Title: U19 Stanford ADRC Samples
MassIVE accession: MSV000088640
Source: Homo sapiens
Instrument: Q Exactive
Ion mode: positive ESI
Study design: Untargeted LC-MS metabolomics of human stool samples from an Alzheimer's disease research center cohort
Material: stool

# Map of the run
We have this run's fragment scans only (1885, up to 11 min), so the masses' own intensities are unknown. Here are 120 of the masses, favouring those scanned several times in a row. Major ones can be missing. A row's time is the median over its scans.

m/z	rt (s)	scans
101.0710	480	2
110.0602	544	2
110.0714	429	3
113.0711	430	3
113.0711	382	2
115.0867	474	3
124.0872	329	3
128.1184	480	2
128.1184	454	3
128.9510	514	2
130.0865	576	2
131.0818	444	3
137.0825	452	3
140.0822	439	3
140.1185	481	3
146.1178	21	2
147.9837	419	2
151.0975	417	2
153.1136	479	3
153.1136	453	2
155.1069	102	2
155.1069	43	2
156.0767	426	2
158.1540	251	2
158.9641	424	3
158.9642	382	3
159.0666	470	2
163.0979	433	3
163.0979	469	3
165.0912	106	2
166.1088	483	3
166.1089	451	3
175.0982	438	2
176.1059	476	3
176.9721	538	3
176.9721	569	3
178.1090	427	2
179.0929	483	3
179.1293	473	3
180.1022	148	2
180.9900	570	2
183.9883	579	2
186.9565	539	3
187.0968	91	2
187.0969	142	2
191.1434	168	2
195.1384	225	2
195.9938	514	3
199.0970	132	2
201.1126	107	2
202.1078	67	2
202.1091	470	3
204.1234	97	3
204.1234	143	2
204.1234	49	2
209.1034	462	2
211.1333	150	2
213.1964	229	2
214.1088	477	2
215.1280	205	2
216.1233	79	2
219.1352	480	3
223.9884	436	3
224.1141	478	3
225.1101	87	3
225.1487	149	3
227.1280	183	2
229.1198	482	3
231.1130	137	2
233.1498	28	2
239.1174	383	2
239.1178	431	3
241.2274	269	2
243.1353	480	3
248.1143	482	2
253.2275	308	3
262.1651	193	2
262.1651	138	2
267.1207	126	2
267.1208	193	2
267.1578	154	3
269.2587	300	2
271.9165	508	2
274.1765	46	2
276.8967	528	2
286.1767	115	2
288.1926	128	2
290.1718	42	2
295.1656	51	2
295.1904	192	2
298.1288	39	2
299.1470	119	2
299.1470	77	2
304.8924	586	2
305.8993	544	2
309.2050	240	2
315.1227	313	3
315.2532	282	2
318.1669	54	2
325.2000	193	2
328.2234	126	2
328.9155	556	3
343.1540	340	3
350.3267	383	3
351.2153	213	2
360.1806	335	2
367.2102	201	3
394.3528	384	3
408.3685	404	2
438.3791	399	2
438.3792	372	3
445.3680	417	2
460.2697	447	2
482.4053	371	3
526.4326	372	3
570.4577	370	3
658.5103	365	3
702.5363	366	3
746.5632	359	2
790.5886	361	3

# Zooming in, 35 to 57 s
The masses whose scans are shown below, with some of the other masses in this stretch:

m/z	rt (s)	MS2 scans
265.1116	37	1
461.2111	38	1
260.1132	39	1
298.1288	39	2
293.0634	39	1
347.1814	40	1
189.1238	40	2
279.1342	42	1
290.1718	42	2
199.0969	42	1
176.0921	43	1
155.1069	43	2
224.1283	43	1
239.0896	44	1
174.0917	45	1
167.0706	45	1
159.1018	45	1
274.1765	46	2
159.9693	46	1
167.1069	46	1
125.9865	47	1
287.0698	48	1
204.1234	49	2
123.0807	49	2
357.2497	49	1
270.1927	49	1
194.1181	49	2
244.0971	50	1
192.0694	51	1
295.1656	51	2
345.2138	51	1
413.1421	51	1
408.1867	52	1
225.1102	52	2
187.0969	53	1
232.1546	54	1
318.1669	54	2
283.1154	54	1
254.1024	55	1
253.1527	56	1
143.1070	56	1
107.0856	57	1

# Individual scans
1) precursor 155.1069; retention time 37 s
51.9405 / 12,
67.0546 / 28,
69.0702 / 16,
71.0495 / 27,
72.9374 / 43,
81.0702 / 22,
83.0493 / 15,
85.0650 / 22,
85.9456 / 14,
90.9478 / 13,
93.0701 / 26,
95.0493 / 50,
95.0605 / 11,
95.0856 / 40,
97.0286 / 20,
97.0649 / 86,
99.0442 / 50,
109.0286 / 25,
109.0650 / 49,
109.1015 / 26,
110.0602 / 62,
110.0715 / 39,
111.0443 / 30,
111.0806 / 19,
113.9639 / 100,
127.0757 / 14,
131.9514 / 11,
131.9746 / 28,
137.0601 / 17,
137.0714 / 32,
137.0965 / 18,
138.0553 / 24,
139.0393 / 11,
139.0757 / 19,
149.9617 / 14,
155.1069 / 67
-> Likely formula C9H14O2 ([M+H]+, ion C9H15O2+). (p = 0.96).
Assigned peaks: 155.1069 = precursor; 139.0757 = C8H11O2+ (CH4 lost); 137.0965 = C9H13O+ (H2O lost); 127.0757 = C7H11O2+ (C2H4 lost); 111.0806 = C7H11O+ (C2H4O lost); 111.0443 = C6H7O2+ (C3H8 lost); 109.1015 = C8H13+ (CH2O2 lost); 109.0650 = C7H9O+ (C2H6O lost); 99.0442 = C5H7O2+ (C4H8 lost); 97.0649 = C6H9O+ (C3H6O lost); 97.0286 = C5H5O2+ (C4H10 lost); 95.0856 = C7H11+ (C2H4O2 lost); 95.0493 = C6H7O+ (C3H8O lost); 93.0701 = C7H9+ (C2H6O2 lost); 85.0650 = C5H9O+ (C4H6O lost); 83.0493 = C5H7O+ (C4H8O lost); 81.0702 = C6H9+ (C3H6O2 lost); 71.0495 = C4H7O+ (C5H8O lost); 69.0702 = C5H9+ (C4H6O2 lost); 67.0546 = C5H7+ (C4H8O2 lost)
Structure candidates for C9H14O2 [M+H]+, most likely first: 4-methyloct-3-ene-2,7-dione, CC(=O)C=C(C)CCC(C)=O, p=0.06; 3-methyloct-3-ene-2,7-dione, CC(=O)CCC=C(C)C(C)=O, p=0.06; something else, p=0.88

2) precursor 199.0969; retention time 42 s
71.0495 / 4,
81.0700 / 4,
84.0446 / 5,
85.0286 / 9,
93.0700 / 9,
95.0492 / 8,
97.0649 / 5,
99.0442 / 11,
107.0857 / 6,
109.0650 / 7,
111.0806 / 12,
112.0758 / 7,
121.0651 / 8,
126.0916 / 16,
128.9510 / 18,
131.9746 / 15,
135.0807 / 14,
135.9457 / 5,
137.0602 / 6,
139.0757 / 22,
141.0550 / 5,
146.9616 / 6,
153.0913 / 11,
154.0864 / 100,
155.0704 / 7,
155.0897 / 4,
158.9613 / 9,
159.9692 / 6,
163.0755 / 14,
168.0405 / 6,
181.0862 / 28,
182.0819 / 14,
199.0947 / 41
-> Ion formula C10H15O4+; adduct and structure open. Some main peaks are unassigned, so the spectrum may be mixed.

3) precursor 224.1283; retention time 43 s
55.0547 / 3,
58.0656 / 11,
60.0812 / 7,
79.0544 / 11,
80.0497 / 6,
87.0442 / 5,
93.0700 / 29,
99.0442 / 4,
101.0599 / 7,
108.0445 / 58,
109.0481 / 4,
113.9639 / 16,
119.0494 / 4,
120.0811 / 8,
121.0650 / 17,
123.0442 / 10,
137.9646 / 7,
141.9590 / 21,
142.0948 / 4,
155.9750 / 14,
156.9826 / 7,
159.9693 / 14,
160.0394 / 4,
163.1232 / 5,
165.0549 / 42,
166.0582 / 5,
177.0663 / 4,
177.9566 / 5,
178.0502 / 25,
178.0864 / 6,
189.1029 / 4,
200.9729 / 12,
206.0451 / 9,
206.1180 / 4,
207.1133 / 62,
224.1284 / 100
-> Tentative composition C12H18NO3+. (p = 0.64).
Assigned peaks: 224.1284 = precursor; 206.1180 = C12H16NO2+ (H2O lost); 178.0864 = C10H12NO2+ (C2H6O lost); 165.0549 = C9H9O3+ (C3H9N lost); 123.0442 = C7H7O2+; 121.0650 = C8H9O+; 120.0811 = C8H10N+; 119.0494 = C8H7O+; 108.0445 = C6H6NO+; 101.0599 = C5H9O2+; 99.0442 = C5H7O2+; 93.0700 = C7H9+; 87.0442 = C4H7O2+; 80.0497 = C5H6N+; 79.0544 = C6H7+; 60.0812 = C3H10N+; 58.0656 = C3H8N+; 55.0547 = C4H7+

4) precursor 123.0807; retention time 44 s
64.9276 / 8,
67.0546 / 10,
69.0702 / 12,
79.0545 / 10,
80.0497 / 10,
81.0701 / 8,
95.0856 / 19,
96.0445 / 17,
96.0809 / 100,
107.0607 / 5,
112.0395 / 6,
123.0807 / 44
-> Likely formula C8H10O ([M+H]+, ion C8H11O+).

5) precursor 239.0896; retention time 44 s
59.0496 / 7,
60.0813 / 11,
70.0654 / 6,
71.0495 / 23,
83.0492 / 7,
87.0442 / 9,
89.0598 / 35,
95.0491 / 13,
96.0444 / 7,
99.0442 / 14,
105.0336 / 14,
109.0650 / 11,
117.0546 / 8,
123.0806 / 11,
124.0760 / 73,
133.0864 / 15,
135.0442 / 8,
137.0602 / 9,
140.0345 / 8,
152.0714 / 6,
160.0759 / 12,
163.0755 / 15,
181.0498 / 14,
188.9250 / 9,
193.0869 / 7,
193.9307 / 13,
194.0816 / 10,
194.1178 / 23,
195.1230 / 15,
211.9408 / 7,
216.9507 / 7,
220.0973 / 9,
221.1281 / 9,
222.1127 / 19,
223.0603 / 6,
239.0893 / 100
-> Ion formula C10H16NaO5+; adduct and structure open. Another ion of the same compound would help confirm this.

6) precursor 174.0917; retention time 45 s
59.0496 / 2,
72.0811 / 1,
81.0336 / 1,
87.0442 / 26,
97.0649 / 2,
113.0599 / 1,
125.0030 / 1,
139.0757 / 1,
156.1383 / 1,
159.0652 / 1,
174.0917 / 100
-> Ion formula C11H12NO+; adduct and structure open. This scan alone may not settle the call.

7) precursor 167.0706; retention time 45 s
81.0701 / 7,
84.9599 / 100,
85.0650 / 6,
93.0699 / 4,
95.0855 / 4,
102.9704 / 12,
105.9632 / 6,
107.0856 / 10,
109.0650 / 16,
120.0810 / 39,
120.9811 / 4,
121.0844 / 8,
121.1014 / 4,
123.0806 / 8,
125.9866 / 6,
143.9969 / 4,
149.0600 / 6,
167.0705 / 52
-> Small ions: 123.0806 C8H11O+, 109.0650 C7H9O+, 107.0856 C8H11+, 85.0650 C5H9O+, 81.0701 C6H9+.

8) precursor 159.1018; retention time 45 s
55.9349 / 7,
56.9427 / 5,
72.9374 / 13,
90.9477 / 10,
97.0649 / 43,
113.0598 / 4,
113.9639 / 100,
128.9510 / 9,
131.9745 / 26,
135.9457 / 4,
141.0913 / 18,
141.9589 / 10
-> Likely formula C8H14O3 ([M+H]+, ion C8H15O3+). Some main peaks are unassigned, so the spectrum may be mixed.

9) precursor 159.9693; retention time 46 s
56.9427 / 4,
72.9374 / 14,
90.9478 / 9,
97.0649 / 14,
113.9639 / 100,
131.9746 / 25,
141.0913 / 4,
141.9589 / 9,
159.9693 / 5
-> Likely inorganic or metal-containing ion. (p = 0.80)

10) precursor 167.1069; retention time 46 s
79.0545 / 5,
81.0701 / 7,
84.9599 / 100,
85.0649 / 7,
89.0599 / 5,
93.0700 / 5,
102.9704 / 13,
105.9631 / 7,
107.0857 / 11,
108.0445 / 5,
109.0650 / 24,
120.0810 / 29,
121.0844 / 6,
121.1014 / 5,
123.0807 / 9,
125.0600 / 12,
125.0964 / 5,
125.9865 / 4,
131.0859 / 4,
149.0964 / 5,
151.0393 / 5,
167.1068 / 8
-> Precursor loses C3H6 to 125.0600, C2H4O2 to 107.0857. Small ions: 149.0964 C10H13O+, 125.0600 C7H9O2+, 123.0807 C8H11O+, 120.0810 C8H10N+, 109.0650 C7H9O+, 107.0857 C8H11+, 93.0700 C7H9+, 85.0649 C5H9O+, 81.0701 C6H9+. Possible markers: 120.0810 (phenylalanine immonium).

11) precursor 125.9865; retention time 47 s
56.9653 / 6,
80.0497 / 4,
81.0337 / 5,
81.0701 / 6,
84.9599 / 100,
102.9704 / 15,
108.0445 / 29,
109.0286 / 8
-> Reads as calcium adduct ion (CaC3H4NO2+). (p = 0.65)

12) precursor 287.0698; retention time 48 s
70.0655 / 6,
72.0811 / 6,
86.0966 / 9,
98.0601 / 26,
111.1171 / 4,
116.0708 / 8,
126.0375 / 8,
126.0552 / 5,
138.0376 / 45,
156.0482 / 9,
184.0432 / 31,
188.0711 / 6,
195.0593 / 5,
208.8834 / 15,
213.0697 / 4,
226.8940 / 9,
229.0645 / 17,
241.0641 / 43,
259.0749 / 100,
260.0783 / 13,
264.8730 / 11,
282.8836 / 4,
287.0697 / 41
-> Likely formula C11H14N2O5S ([M+H]+, ion C11H15N2O5S+). (p = 0.71).
Assigned peaks: 287.0697 = precursor; 259.0749 = C10H15N2O4S+ (CO lost); 241.0641 = C10H13N2O3S+ (CH2O2 lost); 229.0645 = C9H13N2O3S+ (C2H2O2 lost); 213.0697 = C9H13N2O2S+ (C2H2O3 lost); 195.0593 = C9H11N2OS+ (C2H4O4 lost); 188.0711 = C11H10NO2+; 184.0432 = C8H10NO2S+; 156.0482 = C7H10NOS+; 138.0376 = C7H8NS+; 126.0552 = C6H8NO2+; 126.0375 = C6H8NS+; 116.0708 = C5H10NO2+; 111.1171 = C8H15+; 98.0601 = C5H8NO+; 86.0966 = C5H12N+; 72.0811 = C4H10N+; 70.0655 = C4H8N+

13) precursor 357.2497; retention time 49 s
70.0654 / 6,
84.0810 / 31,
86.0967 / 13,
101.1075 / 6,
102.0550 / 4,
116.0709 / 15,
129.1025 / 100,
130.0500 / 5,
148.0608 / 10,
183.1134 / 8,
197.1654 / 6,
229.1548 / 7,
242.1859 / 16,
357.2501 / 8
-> Tentatively Lys-Leu-Pro, CC(C)CC(NC(=O)C(N)CCCCN)C(=O)N1CCCC1C(=O)O or a related isomer (C17H32N4O4, [M+H]+). (p = 0.51).
Assigned peaks: 357.2501 = precursor; 242.1859 = C12H24N3O2+; 229.1548 = C11H21N2O3+; 197.1654 = C11H21N2O+; 183.1134 = C9H15N2O2+; 148.0608 = C5H10NO4+; 130.0500 = C5H8NO3+; 129.1025 = C6H13N2O+; 116.0709 = C5H10NO2+; 102.0550 = C4H8NO2+; 101.1075 = C5H13N2+; 86.0967 = C5H12N+; 84.0810 = C5H10N+; 70.0654 = C4H8N+
Structure candidates for C17H32N4O4 [M+H]+, most likely first: Lys-Leu-Pro, CC(C)CC(NC(=O)C(N)CCCCN)C(=O)N1CCCC1C(=O)O, p=0.22; Lys-Ile-Pro, CCC(C)C(NC(=O)C(N)CCCCN)C(=O)N1CCCC1C(=O)O, p=0.15; something else, p=0.63

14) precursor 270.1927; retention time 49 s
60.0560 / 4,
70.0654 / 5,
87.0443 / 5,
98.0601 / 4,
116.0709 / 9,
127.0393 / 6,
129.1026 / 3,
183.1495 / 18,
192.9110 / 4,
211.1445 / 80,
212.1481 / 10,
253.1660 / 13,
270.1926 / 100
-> Tentatively cyclo(L-Leu-Arg), CC(C)CC1NC(=O)C(CCCNC(=N)N)NC1=O or a related isomer (C12H23N5O2, [M+H]+). (p = 0.50).
Assigned peaks: 270.1926 = precursor; 253.1660 = C12H21N4O2+ (NH3 lost); 211.1445 = C11H19N2O2+ (CH5N3 lost); 183.1495 = C10H19N2O+ (C2H5N3O lost); 129.1026 = C6H13N2O+; 116.0709 = C5H10NO2+; 98.0601 = C5H8NO+; 87.0443 = C4H7O2+; 70.0654 = C4H8N+
Structure candidates for C12H23N5O2 [M+H]+, most likely first: cyclo(L-Leu-Arg), CC(C)CC1NC(=O)C(CCCNC(=N)N)NC1=O, p=0.36; CCC(C)C1NC(=O)C(CCCNC(=N)N)NC1=O (in silico), p=0.08; something else, p=0.56

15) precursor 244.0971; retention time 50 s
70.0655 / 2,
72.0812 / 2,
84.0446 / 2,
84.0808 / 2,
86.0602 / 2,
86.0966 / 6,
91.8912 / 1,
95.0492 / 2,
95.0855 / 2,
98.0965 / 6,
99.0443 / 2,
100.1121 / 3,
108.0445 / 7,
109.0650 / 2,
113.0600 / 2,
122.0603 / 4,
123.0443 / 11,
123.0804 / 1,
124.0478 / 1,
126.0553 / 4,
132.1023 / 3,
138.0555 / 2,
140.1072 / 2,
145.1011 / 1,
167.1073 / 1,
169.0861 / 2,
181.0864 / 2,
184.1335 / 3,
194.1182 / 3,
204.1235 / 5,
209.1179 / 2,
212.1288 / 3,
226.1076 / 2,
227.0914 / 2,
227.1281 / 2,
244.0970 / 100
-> Tentative composition C14H14NO3+.

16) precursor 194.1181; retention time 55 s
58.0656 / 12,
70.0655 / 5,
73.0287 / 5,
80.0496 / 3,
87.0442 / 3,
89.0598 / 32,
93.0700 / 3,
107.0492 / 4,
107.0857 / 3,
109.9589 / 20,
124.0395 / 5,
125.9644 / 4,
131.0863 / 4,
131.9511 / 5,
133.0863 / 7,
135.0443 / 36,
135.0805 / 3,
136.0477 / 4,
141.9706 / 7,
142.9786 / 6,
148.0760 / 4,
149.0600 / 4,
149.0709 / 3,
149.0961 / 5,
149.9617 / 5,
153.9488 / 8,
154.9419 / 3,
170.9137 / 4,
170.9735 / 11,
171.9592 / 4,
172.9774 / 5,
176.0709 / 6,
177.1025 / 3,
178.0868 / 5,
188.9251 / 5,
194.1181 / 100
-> Tentative composition C11H16NO2+. (p = 0.52).
Assigned peaks: 194.1181 = precursor; 178.0868 = C10H12NO2+ (CH4 lost); 149.0961 = C10H13O+ (CH3NO lost); 149.0600 = C9H9O2+ (C2H7N lost); 148.0760 = C9H10NO+ (C2H6O lost); 135.0805 = C9H11O+ (C2H5NO lost); 135.0443 = C8H7O2+ (C3H9N lost); 131.0863 = C10H11+ (CH5NO2 lost); 124.0395 = C6H6NO2+ (C5H10 lost); 107.0857 = C8H11+ (C3H5NO2 lost); 107.0492 = C7H7O+ (C4H9NO lost); 93.0700 = C7H9+; 87.0442 = C4H7O2+; 80.0496 = C5H6N+; 73.0287 = C3H5O2+; 70.0655 = C4H8N+; 58.0656 = C3H8N+
Structure candidates, most likely first: (4-carboxyphenyl)methyl-trimethylazanium, C[N+](C)(C)Cc1ccc(C(=O)O)cc1 as [M]+, p=0.23; 1,3-Benzodioxolylbutanamine, CCC(N)Cc1ccc2c(c1)OCO2 as [M+H]+, p=0.08; something else, p=0.69

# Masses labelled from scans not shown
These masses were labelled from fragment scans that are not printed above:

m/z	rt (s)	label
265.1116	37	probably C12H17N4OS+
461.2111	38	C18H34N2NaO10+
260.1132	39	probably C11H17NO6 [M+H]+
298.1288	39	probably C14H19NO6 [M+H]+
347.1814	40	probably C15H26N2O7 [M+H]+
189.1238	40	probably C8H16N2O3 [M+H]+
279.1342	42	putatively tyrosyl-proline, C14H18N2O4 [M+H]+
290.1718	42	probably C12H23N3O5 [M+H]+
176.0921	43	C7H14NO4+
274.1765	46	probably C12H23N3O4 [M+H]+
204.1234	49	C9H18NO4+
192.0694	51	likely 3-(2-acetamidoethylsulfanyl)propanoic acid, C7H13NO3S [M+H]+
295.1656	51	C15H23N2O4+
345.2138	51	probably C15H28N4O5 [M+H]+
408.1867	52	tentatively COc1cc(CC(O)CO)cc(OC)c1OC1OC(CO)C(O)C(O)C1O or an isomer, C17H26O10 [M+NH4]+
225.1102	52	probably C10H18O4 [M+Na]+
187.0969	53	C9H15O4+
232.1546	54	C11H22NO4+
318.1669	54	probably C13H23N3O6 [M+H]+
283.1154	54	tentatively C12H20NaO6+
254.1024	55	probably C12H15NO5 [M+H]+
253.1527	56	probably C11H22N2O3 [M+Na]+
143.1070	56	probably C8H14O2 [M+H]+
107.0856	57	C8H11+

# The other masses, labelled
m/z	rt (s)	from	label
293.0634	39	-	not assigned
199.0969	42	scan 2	probably C10H15O4+ (the spectrum may be mixed)
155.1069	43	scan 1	probably C9H14O2 [M+H]+
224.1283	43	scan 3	tentatively C12H18NO3+
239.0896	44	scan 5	probably C10H16NaO5+
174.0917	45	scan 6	probably C11H12NO+
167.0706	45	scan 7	not assigned
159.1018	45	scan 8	probably C8H14O3 [M+H]+ (the spectrum may be mixed)
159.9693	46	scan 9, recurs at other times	probably an inorganic or metal-containing ion (perhaps background, or a peak's tail)
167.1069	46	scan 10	not assigned
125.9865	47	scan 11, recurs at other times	probably a calcium adduct ion (perhaps background, or a peak's tail)
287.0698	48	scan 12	probably C11H14N2O5S [M+H]+
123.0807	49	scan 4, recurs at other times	probably C8H10O [M+H]+ (perhaps background, or a peak's tail)
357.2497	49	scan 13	tentatively Lys-Leu-Pro or an isomer, C17H32N4O4 [M+H]+
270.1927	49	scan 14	tentatively cyclo(L-Leu-Arg) or an isomer, C12H23N5O2 [M+H]+
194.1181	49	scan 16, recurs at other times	tentatively C11H16NO2+ (perhaps background, or a peak's tail)
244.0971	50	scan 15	tentatively C14H14NO3+
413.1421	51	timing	probably [M+Na]+ of the molecule that gives 408.1867 (tentatively COc1cc(CC(O)CO)cc(OC)c1OC1OC(CO)C(O)C(O)C1O or an isomer)

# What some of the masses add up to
- At 52 s, 2 masses probably come from one molecule, tentatively COc1cc(CC(O)CO)cc(OC)c1OC1OC(CO)C(O)C(O)C1O or an isomer (C17H26O10): 408.1867 [M+NH4]+ and 413.1421 [M+Na]+.